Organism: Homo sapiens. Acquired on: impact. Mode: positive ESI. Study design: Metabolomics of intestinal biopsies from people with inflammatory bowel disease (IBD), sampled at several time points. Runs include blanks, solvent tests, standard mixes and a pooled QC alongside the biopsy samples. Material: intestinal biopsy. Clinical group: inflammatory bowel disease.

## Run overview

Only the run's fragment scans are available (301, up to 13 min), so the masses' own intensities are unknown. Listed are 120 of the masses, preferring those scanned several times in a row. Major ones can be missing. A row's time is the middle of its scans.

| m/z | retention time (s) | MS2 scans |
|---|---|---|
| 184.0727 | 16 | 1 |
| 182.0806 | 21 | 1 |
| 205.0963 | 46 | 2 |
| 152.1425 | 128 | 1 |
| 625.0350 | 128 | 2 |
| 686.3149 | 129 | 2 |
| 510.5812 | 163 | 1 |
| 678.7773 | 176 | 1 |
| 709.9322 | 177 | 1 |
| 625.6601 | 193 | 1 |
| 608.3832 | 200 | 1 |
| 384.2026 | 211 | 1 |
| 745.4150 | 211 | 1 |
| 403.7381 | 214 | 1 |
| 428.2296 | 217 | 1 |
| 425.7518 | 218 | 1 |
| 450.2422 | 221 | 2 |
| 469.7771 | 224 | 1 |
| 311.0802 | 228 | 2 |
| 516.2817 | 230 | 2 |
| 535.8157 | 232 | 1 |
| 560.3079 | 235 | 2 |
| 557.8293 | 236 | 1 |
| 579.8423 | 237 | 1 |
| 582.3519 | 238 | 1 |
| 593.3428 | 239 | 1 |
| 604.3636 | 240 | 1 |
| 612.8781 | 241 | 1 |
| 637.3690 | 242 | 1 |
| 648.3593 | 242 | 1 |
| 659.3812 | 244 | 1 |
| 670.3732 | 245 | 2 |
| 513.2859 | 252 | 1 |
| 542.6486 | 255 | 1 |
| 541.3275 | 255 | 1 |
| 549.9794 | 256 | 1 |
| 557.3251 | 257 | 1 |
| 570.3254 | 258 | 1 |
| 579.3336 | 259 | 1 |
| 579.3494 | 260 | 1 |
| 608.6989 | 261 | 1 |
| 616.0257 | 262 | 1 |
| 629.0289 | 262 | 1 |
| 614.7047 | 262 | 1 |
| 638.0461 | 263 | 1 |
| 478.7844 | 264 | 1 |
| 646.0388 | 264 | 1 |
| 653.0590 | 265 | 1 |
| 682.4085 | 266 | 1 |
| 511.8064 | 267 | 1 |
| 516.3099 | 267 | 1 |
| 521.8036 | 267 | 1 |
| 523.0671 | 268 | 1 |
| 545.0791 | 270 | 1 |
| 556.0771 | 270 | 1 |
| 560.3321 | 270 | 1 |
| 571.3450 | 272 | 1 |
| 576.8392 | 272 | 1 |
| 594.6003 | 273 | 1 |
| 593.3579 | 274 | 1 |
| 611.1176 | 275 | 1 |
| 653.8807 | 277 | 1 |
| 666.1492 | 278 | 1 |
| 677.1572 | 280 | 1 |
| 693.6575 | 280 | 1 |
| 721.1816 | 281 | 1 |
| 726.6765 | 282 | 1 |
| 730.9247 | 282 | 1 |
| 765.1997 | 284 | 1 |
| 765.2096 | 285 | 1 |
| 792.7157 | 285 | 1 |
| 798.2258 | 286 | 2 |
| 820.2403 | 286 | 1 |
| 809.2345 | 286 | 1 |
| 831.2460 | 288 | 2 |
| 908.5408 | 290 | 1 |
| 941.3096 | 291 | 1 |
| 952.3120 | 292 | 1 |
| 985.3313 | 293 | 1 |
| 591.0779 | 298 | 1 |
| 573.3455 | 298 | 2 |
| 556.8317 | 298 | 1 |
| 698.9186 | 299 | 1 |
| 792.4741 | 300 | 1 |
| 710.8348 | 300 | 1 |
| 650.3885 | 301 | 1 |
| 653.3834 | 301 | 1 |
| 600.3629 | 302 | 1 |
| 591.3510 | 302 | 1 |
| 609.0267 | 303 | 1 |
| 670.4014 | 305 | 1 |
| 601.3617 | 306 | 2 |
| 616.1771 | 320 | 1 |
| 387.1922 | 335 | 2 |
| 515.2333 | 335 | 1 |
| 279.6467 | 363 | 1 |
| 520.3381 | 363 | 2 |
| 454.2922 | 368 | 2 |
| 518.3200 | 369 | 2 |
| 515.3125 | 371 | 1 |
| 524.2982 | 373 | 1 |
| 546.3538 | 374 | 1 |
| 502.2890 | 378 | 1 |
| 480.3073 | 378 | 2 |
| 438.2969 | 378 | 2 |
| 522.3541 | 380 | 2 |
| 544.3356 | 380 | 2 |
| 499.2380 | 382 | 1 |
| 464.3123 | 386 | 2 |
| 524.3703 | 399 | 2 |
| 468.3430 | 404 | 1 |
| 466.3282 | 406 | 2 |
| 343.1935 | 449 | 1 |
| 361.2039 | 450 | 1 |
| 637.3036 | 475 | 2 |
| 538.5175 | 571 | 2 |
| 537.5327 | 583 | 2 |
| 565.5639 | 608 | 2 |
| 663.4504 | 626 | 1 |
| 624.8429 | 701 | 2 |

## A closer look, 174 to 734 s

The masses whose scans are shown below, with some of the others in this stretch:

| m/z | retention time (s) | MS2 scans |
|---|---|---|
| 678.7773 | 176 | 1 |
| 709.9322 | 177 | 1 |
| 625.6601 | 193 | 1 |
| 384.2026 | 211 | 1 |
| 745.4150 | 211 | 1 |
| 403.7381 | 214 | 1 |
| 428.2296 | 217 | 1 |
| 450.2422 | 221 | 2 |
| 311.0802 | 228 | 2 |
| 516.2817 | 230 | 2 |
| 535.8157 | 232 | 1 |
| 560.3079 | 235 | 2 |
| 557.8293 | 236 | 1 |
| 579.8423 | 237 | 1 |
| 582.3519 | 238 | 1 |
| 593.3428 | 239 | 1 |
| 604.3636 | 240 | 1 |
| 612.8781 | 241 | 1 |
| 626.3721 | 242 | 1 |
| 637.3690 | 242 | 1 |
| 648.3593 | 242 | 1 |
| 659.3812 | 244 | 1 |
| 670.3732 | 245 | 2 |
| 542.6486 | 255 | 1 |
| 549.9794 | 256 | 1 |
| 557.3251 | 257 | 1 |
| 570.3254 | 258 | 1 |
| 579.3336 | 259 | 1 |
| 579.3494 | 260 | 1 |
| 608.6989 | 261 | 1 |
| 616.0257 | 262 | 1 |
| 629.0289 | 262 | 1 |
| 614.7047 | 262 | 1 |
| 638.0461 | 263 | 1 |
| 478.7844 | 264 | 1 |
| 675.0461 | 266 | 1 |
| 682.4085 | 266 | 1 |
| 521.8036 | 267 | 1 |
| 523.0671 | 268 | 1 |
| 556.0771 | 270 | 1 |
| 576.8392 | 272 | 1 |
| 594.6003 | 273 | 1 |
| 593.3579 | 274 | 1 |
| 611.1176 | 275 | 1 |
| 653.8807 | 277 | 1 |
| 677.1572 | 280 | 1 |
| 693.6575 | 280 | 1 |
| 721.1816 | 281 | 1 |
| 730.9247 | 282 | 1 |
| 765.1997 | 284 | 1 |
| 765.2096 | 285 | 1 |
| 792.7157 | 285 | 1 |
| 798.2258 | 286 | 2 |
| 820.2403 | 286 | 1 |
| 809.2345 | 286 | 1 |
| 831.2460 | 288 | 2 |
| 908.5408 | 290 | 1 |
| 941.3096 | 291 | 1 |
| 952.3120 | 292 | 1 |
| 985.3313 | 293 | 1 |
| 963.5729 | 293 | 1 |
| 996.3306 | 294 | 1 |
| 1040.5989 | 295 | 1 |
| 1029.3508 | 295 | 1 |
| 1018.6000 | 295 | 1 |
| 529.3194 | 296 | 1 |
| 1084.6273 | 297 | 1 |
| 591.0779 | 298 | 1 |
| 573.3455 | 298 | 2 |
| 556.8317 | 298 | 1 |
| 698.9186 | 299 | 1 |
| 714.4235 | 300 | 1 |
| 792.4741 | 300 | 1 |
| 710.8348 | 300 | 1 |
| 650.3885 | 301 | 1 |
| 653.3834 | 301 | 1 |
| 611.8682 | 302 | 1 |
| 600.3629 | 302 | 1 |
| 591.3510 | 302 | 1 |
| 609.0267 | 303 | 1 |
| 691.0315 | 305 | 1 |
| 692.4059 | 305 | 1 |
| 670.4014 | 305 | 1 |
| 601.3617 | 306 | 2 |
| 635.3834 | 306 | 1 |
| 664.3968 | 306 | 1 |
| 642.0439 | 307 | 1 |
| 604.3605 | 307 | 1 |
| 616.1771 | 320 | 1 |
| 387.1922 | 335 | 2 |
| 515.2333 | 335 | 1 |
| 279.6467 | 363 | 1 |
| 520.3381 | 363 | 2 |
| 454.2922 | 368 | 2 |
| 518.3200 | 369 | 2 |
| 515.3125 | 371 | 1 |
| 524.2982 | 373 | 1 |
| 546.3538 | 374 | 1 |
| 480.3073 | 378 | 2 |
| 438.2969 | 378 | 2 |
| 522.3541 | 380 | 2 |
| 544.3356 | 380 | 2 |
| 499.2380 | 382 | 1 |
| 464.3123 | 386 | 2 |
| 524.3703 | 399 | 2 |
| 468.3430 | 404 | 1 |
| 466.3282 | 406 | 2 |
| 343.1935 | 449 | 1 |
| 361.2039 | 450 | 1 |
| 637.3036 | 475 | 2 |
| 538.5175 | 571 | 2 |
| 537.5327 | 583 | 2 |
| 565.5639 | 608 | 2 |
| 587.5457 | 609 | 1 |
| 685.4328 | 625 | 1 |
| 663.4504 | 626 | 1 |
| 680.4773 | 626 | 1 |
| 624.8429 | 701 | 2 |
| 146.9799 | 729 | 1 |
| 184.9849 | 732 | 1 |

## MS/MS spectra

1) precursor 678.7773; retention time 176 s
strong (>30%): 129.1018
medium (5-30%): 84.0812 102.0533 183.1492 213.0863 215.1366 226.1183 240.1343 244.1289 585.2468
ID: Fragments with one fitting formula: 129.1018 C6H13N2O+.

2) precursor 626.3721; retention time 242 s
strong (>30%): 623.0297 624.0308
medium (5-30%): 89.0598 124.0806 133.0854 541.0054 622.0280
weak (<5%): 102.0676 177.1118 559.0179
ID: Fragments with one fitting formula: 89.0598 C4H9O2+.

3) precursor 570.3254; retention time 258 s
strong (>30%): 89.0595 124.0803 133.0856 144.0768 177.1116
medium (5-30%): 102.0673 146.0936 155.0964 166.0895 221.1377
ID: Fragments with one fitting formula: 89.0595 C4H9O2+. Commonly read as 89.0595 (polyethylene glycol unit), though other structures fit.

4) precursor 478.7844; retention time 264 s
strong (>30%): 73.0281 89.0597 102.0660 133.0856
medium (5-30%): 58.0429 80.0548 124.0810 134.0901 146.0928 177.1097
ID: Fragments with one fitting formula: 102.0660 C3H8N3O+, 89.0597 C4H9O2+, 73.0281 C3H5O2+. Commonly read as 89.0597 (polyethylene glycol unit), though other structures fit.

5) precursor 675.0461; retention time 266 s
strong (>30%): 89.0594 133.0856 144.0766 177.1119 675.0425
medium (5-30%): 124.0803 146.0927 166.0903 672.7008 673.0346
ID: Fragments with one fitting formula: 89.0594 C4H9O2+. Commonly read as 89.0594 (polyethylene glycol unit), though other structures fit.

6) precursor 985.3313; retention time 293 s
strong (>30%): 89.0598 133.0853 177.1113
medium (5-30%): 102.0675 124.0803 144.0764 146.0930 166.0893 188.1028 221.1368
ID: Fragments with one fitting formula: 89.0598 C4H9O2+. Commonly read as 89.0598 (polyethylene glycol unit), though other structures fit.

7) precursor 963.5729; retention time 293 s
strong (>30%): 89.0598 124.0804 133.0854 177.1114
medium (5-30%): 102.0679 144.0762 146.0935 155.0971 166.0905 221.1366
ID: Fragments with one fitting formula: 89.0598 C4H9O2+. Commonly read as 89.0598 (polyethylene glycol unit), though other structures fit.

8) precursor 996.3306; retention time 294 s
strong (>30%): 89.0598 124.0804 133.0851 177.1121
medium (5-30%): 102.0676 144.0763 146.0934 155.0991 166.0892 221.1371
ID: Fragments with one fitting formula: 89.0598 C4H9O2+. Commonly read as 89.0598 (polyethylene glycol unit), though other structures fit.

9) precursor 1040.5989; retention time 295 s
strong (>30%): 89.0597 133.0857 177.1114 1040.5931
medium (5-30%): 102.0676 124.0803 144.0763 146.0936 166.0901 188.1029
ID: Fragments with one fitting formula: 89.0597 C4H9O2+. Commonly read as 89.0597 (polyethylene glycol unit), though other structures fit.

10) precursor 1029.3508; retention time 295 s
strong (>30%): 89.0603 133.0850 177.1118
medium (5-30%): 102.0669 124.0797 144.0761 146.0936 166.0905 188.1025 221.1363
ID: No confident match or formula.

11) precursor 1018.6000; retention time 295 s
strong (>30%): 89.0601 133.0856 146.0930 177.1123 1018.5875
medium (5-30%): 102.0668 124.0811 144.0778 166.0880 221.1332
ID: No confident match or formula.

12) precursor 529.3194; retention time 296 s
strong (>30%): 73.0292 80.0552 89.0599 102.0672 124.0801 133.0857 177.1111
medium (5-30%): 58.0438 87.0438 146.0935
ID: Best ion formula, uncertain: C24H49O12+. This ion alone may not settle the call.
Peaks: 73.0292 C3H5O2+; 87.0438 C4H7O2+; 89.0599 C4H9O2+

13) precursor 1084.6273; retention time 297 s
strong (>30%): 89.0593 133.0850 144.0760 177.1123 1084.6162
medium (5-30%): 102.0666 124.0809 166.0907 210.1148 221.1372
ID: Fragments with one fitting formula: 89.0593 C4H9O2+. Commonly read as 89.0593 (polyethylene glycol unit), though other structures fit.

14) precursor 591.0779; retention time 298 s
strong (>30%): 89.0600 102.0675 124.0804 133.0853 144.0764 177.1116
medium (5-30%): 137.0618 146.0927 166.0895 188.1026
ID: Fragments with one fitting formula: 89.0600 C4H9O2+. Commonly read as 89.0600 (polyethylene glycol unit), though other structures fit.

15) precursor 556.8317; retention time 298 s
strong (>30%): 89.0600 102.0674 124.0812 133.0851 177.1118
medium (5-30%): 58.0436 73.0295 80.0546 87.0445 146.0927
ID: Fragments with one fitting formula: 89.0600 C4H9O2+. Commonly read as 89.0600 (polyethylene glycol unit), though other structures fit.

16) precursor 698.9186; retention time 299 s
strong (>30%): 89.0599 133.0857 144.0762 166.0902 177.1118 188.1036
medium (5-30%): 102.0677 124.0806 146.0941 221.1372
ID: Fragments with one fitting formula: 89.0599 C4H9O2+. Commonly read as 89.0599 (polyethylene glycol unit), though other structures fit.

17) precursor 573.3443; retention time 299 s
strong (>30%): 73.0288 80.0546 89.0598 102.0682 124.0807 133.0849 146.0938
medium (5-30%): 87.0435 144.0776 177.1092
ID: Fragments with one fitting formula: 89.0598 C4H9O2+, 87.0435 C4H7O2+, 73.0288 C3H5O2+. Commonly read as 89.0598 (polyethylene glycol unit), though other structures fit.

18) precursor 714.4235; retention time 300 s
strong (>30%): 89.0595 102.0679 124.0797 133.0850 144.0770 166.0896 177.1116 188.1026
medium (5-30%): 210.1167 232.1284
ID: Fragments with one fitting formula: 89.0595 C4H9O2+. Commonly read as 89.0595 (polyethylene glycol unit), though other structures fit.

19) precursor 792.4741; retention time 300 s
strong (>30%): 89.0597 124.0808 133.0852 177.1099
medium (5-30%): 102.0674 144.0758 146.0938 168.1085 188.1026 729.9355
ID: Fragments with one fitting formula: 89.0597 C4H9O2+. Commonly read as 89.0597 (polyethylene glycol unit), though other structures fit.

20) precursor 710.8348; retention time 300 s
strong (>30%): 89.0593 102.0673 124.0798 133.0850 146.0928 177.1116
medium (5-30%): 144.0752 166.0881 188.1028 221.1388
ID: Fragments with one fitting formula: 89.0593 C4H9O2+. Commonly read as 89.0593 (polyethylene glycol unit), though other structures fit.

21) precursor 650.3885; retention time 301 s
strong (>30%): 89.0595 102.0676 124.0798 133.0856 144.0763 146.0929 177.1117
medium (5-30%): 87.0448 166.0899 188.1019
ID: Fragments with one fitting formula: 89.0595 C4H9O2+. Commonly read as 89.0595 (polyethylene glycol unit), though other structures fit.

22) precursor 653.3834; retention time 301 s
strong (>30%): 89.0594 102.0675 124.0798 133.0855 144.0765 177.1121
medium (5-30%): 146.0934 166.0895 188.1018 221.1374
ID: Fragments with one fitting formula: 89.0594 C4H9O2+. Commonly read as 89.0594 (polyethylene glycol unit), though other structures fit.

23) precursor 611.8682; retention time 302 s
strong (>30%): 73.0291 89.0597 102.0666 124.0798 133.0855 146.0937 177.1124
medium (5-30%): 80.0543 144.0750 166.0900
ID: Fragments with one fitting formula: 89.0597 C4H9O2+. Commonly read as 89.0597 (polyethylene glycol unit), though other structures fit.

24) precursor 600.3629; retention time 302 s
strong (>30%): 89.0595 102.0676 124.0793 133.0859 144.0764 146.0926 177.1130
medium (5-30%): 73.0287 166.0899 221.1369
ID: Fragments with one fitting formula: 89.0595 C4H9O2+, 73.0287 C3H5O2+. Commonly read as 89.0595 (polyethylene glycol unit), though other structures fit.

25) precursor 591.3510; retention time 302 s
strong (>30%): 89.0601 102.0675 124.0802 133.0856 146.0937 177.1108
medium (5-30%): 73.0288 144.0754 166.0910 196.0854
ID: Fragments with one fitting formula: 73.0288 C3H5O2+.

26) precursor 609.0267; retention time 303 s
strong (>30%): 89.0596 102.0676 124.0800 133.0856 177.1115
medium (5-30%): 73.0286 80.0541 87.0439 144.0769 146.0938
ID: Fragments with one fitting formula: 89.0596 C4H9O2+, 87.0439 C4H7O2+, 73.0286 C3H5O2+. Commonly read as 89.0596 (polyethylene glycol unit), though other structures fit.

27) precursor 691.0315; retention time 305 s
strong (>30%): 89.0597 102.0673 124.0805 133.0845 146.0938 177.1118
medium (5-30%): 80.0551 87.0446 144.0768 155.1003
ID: Fragments with one fitting formula: 89.0597 C4H9O2+. Commonly read as 89.0597 (polyethylene glycol unit), though other structures fit.

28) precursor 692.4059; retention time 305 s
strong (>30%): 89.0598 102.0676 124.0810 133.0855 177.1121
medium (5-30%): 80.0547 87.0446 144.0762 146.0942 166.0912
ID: Fragments with one fitting formula: 89.0598 C4H9O2+. Commonly read as 89.0598 (polyethylene glycol unit), though other structures fit.

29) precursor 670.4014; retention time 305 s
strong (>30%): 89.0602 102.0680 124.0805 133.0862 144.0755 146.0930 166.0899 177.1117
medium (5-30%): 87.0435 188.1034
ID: Fragments with one fitting formula: 87.0435 C4H7O2+.

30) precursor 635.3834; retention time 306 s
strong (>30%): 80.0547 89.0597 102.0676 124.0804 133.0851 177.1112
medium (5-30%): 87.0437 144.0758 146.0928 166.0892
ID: Tentatively HO-PEG14-OH, OCCOCCOCCOCCOCCOCCOCCOCCOCCOCCOCCOCCOCCOCCO (C28H58O15, [M+H]+). A better scan would help confirm this.
Structure candidates for C28H58O15 [M+H]+, most likely first: HO-PEG14-OH, OCCOCCOCCOCCOCCOCCOCCOCCOCCOCCOCCOCCOCCOCCO (0.69); something else (0.31)
Peaks: 87.0437 C4H7O2+; 89.0597 C4H9O2+

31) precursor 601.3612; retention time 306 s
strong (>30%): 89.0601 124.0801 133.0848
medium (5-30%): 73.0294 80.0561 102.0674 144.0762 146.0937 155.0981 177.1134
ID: Not annotated.

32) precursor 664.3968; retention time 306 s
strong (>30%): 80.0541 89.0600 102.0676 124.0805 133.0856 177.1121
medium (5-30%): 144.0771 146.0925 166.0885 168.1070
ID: Fragments with one fitting formula: 89.0600 C4H9O2+. Commonly read as 89.0600 (polyethylene glycol unit), though other structures fit.

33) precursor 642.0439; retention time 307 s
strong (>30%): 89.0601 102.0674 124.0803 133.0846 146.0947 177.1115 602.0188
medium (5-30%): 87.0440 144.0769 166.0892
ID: Fragments with one fitting formula: 87.0440 C4H7O2+.

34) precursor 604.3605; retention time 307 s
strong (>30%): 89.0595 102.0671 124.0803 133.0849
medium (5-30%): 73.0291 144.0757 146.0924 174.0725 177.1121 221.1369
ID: Fragments with one fitting formula: 89.0595 C4H9O2+. Commonly read as 89.0595 (polyethylene glycol unit), though other structures fit.

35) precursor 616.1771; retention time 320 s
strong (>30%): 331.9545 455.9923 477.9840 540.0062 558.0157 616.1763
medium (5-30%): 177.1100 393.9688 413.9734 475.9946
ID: Unknown.

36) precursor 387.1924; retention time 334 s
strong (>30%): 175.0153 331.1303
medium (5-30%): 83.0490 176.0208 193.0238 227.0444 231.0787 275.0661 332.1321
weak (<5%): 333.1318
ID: Best ion formula, uncertain: C19H32O6P+.
Structure candidates for C19H31O6P [M+H]+, most likely first: CC(C)(C)c1ccc(OP2(=O)OCC(CO)(CO)CO2)c(C(C)(C)C)c1 (in silico) (0.18); something else (0.82)
Peaks: 83.0490 C5H7O+; 175.0153 C6H8O4P+; 331.1303 C15H24O6P+ (loss of C4H8)

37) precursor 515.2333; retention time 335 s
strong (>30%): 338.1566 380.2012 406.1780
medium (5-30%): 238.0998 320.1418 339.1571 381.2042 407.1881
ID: Ion C31H32FN2O4+, likely [M+H]+ of C31H31FN2O4; structure open.
Structure candidates for C31H31FN2O4 [M+H]+, most likely first: CC(C)c1c(C(=O)Nc2ccc(O)cc2)c(-c2ccccc2)c(-c2ccc(F)cc2)n1CCCCC(=O)O (in silico) (0.16); something else (0.84)
Peaks: 238.0998 C13H15FO3+•; 320.1418 C24H18N+; 406.1780 C28H24NO2+

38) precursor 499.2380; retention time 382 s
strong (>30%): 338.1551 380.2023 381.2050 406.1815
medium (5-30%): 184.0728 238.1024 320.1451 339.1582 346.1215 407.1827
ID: Likely CC(C)c1c(C(=O)Nc2ccccc2)c(-c2ccccc2)c(-c2ccc(F)cc2)n1CCCCC(=O)O (C31H31FN2O3, [M+H]+). Class: Pyrroles.
Structure candidates for C31H31FN2O3 [M+H]+, most likely first: CC(C)c1c(C(=O)Nc2ccccc2)c(-c2ccccc2)c(-c2ccc(F)cc2)n1CCCCC(=O)O (0.74); something else (0.26)
Peaks: 238.1024 C16H13FN+; 338.1551 C21H21FNO2+; 380.2023 C24H27FNO2+; 406.1815 C25H25FNO3+ (loss of C6H7N)

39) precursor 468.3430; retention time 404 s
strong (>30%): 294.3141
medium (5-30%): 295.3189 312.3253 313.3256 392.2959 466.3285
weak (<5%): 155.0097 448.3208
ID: Probably LPE O-18:0, C23H50NO6P, as [M+H]+.
Peaks: 155.0097 C3H8O5P+; 294.3141 C20H40N+; 312.3253 C20H42NO+

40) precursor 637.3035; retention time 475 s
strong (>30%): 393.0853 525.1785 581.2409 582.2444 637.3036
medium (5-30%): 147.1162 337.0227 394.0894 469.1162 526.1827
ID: Best ion formula, uncertain: C33H51O8P2+.
Structure candidates for C33H50O8P2 [M+H]+, most likely first: CC(C)(C)c1ccc(OP2(=O)OCC3(CO2)COP(=O)(Oc2ccc(C(C)(C)C)cc2C(C)(C)C)OC3)c(C(C)(C)C)c1 (0.47); something else (0.53)
Peaks: 147.1162 C11H15+; 337.0227 C11H15O8P2+; 393.0853 C15H23O8P2+; 469.1162 C21H27O8P2+; 525.1785 C25H35O8P2+; 581.2409 C29H43O8P2+ (loss of C4H8); 637.3036 C33H51O8P2+ (precursor)

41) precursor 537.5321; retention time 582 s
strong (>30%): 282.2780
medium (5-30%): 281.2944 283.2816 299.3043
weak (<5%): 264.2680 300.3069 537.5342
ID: Tentatively N-[2-(hexadecanoylamino)ethyl]hexadecanamide, CCCCCCCCCCCCCCCC(=O)NCCNC(=O)CCCCCCCCCCCCCCC or a related isomer (C34H68N2O2, [M+H]+). Class: Fatty Acyls.
Peaks: 264.2680 C18H34N+; 281.2944 C18H37N2+; 282.2780 C18H36NO+; 299.3043 C18H39N2O+; 537.5342 C34H69N2O2+ (precursor)

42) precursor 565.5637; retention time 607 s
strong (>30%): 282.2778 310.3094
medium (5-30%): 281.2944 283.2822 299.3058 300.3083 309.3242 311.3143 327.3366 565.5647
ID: [M+H]+ of C36H72N2O2; probably N-[2-(hexadecanoylamino)ethyl]octadecanamide, CCCCCCCCCCCCCCCCCC(=O)NCCNC(=O)CCCCCCCCCCCCCCC or a near isomer. Class: Fatty Acyls.
Peaks: 281.2944 C18H37N2+; 282.2778 C18H36NO+; 299.3058 C18H39N2O+; 310.3094 C20H40NO+; 327.3366 C20H43N2O+; 565.5647 C36H73N2O2+ (precursor)

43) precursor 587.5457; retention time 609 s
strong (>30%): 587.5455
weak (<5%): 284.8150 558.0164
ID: Comes out with scan 42, and together they fit one molecule, C36H72N2O2, as [M+H]+ there and [M+Na]+ here. That would make the ion C36H72N2NaO2+.

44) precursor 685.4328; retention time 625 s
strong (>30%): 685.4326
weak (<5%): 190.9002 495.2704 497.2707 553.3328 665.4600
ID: Best ion formula, uncertain: C42H63NaO4P+. This ion alone may not settle the call.

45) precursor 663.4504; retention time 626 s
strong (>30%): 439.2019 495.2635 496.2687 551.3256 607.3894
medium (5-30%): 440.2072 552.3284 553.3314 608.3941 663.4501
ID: [M+H]+, C42H63O4P, CC(C)(C)c1ccc(OP(=O)(Oc2ccc(C(C)(C)C)cc2C(C)(C)C)Oc2ccc(C(C)(C)C)cc2C(C)(C)C)c(C(C)(C)C)c1, Tris(2,4-di-tert-butylphenyl)phosphate [level 2]. Compound class: Organic acids and derivatives / Organic phosphoric acids and derivatives.
Peaks: 439.2019 C26H32O4P+; 495.2635 C30H40O4P+; 551.3256 C34H48O4P+; 607.3894 C38H56O4P+ (loss of C4H8); 663.4501 C42H64O4P+ (precursor)

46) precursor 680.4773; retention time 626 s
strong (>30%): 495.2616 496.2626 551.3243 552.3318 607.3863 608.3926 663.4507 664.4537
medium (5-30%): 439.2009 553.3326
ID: Elutes with scan 45, and the two masses fit one molecule, C42H63O4P, as [M+H]+ there and [M+NH4]+ here. That would make the ion C42H67NO4P+.

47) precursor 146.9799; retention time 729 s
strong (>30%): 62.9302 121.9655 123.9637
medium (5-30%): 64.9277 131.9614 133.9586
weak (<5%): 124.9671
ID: Reads as inorganic or metal-containing ion.

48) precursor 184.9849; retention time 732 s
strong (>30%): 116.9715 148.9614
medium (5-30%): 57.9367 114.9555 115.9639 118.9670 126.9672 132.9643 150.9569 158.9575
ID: Reads as inorganic or metal-containing ion.

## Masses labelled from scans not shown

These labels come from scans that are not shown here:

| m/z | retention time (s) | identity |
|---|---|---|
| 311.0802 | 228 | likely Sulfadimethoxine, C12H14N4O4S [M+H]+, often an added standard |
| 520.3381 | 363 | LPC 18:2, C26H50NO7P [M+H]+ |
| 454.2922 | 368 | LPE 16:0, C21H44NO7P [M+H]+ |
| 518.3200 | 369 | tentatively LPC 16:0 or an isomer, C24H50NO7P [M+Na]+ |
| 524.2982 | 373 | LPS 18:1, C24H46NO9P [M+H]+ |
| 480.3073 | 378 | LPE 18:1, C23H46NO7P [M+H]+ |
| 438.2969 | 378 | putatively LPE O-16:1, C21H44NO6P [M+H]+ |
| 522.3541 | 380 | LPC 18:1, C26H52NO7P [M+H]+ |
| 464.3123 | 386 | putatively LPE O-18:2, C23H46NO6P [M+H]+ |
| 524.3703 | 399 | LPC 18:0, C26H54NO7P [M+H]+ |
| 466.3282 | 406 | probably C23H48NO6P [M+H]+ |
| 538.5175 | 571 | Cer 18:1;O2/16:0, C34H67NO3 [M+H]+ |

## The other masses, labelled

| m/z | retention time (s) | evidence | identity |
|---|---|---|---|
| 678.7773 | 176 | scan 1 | unknown |
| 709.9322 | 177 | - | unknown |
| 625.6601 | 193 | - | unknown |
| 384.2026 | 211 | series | likely an ethoxylated polymer, in a series with steps of C2H4O |
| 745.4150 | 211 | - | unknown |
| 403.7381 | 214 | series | likely an ethoxylated polymer, in a series with steps of C2H4O |
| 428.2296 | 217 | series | likely an ethoxylated polymer, in a series with steps of C2H4O |
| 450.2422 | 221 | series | likely an ethoxylated polymer, in a series with steps of C2H4O |
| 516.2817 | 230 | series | likely an ethoxylated polymer, in a series with steps of C2H4O |
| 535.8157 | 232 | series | likely an ethoxylated polymer, in a series with steps of C2H4O |
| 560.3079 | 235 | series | likely an ethoxylated polymer, in a series with steps of C2H4O |
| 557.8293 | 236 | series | likely an ethoxylated polymer, in a series with steps of C2H4O |
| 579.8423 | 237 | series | likely an ethoxylated polymer, in a series with steps of C2H4O |
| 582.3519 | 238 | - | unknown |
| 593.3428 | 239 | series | likely an ethoxylated polymer, in a series with steps of C2H4O |
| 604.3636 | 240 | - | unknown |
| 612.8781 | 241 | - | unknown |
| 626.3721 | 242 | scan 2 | unknown |
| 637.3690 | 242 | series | likely an ethoxylated polymer, in a series with steps of C2H4O |
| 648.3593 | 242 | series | likely an ethoxylated polymer, in a series with steps of C2H4O |
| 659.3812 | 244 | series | likely an ethoxylated polymer, in a series with steps of C2H4O |
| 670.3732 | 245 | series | likely an ethoxylated polymer, in a series with steps of C2H4O |
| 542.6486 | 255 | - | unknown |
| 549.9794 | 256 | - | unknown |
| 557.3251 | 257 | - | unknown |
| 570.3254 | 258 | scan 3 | unknown |
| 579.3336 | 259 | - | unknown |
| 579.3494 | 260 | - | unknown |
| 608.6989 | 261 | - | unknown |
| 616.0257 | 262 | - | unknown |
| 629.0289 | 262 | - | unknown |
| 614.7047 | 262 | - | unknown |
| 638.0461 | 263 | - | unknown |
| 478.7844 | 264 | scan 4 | unknown |
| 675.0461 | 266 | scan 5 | unknown |
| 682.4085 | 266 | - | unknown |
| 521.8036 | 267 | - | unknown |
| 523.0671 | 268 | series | likely an ethoxylated polymer, in a series with steps of C2H4O |
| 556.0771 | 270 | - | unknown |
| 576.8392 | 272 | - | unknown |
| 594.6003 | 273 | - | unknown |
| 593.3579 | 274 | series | likely an ethoxylated polymer, in a series with steps of C2H4O |
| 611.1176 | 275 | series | likely an ethoxylated polymer, in a series with steps of C2H4O |
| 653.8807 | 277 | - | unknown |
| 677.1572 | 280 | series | likely an ethoxylated polymer, in a series with steps of C2H4O |
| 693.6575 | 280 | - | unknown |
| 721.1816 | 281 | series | likely an ethoxylated polymer, in a series with steps of C2H4O |
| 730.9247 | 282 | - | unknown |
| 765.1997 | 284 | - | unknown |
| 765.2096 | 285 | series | likely an ethoxylated polymer, in a series with steps of C2H4O |
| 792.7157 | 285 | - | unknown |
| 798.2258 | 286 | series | likely an ethoxylated polymer, in a series with steps of C2H4O |
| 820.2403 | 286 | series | likely an ethoxylated polymer, in a series with steps of C2H4O |
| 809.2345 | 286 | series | likely an ethoxylated polymer, in a series with steps of C2H4O |
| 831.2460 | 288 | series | likely an ethoxylated polymer, in a series with steps of C2H4O |
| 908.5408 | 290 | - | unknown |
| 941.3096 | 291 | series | likely an ethoxylated polymer, in a series with steps of C2H4O |
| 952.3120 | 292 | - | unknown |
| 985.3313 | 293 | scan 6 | unknown |
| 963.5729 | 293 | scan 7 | unknown |
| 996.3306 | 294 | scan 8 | unknown |
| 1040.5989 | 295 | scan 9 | unknown |
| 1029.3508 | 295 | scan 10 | unknown |
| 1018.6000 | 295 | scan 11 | unknown |
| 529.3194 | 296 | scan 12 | tentatively C24H49O12+ |
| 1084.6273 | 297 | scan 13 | unknown |
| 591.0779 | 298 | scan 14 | unknown |
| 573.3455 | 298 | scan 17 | unknown |
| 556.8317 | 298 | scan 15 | unknown |
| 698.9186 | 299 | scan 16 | unknown |
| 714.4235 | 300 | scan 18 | unknown |
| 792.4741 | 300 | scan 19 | unknown |
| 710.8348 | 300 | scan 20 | unknown |
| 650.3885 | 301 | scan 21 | unknown |
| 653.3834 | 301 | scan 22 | unknown |
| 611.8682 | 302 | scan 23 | unknown |
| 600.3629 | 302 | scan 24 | unknown |
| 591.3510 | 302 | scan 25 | unknown |
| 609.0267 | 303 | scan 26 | unknown |
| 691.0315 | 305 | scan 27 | unknown |
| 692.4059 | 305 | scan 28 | unknown |
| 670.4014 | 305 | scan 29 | unknown |
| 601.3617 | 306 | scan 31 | unknown |
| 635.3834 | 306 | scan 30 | tentatively HO-PEG14-OH, C28H58O15 [M+H]+, usually a lab contaminant |
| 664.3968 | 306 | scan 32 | unknown |
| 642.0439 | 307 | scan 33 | unknown |
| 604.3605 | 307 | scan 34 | unknown |
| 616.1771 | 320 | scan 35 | unknown |
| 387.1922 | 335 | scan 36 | tentatively C19H32O6P+ |
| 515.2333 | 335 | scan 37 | probably C31H31FN2O4 [M+H]+ |
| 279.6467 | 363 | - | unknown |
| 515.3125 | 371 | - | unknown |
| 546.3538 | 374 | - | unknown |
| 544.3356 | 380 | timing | probably [M+Na]+ of the molecule that gives 522.3541 (LPC 18:1) |
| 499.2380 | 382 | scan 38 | likely CC(C)c1c(C(=O)Nc2ccccc2)c(-c2ccccc2)c(-c2ccc(F)cc2)n1CCCCC(=O)O, C31H31FN2O3 [M+H]+ |
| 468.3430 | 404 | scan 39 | likely LPE O-18:0, C23H50NO6P [M+H]+ |
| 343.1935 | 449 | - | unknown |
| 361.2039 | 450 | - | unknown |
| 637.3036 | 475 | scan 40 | tentatively C33H51O8P2+ |
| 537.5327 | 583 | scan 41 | tentatively N-[2-(hexadecanoylamino)ethyl]hexadecanamide or an isomer, C34H68N2O2 [M+H]+, usually a lab contaminant |
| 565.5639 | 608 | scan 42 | likely N-[2-(hexadecanoylamino)ethyl]octadecanamide or an isomer, C36H72N2O2 [M+H]+, usually a lab contaminant |
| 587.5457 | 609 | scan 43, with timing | probably [M+Na]+ of the molecule that gives 565.5639 (likely N-[2-(hexadecanoylamino)ethyl]octadecanamide or an isomer), usually a lab contaminant |
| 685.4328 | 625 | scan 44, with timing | probably [M+Na]+ of the molecule that gives 663.4504 (putatively Tris(2,4-di-tert-butylphenyl)phosphate), usually a lab contaminant |
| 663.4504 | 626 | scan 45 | putatively Tris(2,4-di-tert-butylphenyl)phosphate, C42H63O4P [M+H]+, usually a lab contaminant |
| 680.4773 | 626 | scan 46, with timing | probably [M+NH4]+ of the molecule that gives 663.4504 (putatively Tris(2,4-di-tert-butylphenyl)phosphate), usually a lab contaminant |
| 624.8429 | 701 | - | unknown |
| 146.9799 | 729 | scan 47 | probably an inorganic or metal-containing ion |
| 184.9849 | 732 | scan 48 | probably an inorganic or metal-containing ion |

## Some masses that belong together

- At 380 s, 2 masses probably come from one molecule, LPC 18:1 (C26H52NO7P): 522.3541 [M+H]+ and 544.3356 [M+Na]+.
- At 608 s, 2 masses probably come from one molecule, likely N-[2-(hexadecanoylamino)ethyl]octadecanamide or an isomer (C36H72N2O2), usually a lab contaminant: 565.5639 [M+H]+ and 587.5457 [M+Na]+.
- At 626 s, 3 masses probably come from one molecule, putatively Tris(2,4-di-tert-butylphenyl)phosphate (C42H63O4P), usually a lab contaminant: 663.4504 [M+H]+, 685.4328 [M+Na]+ and 680.4773 [M+NH4]+.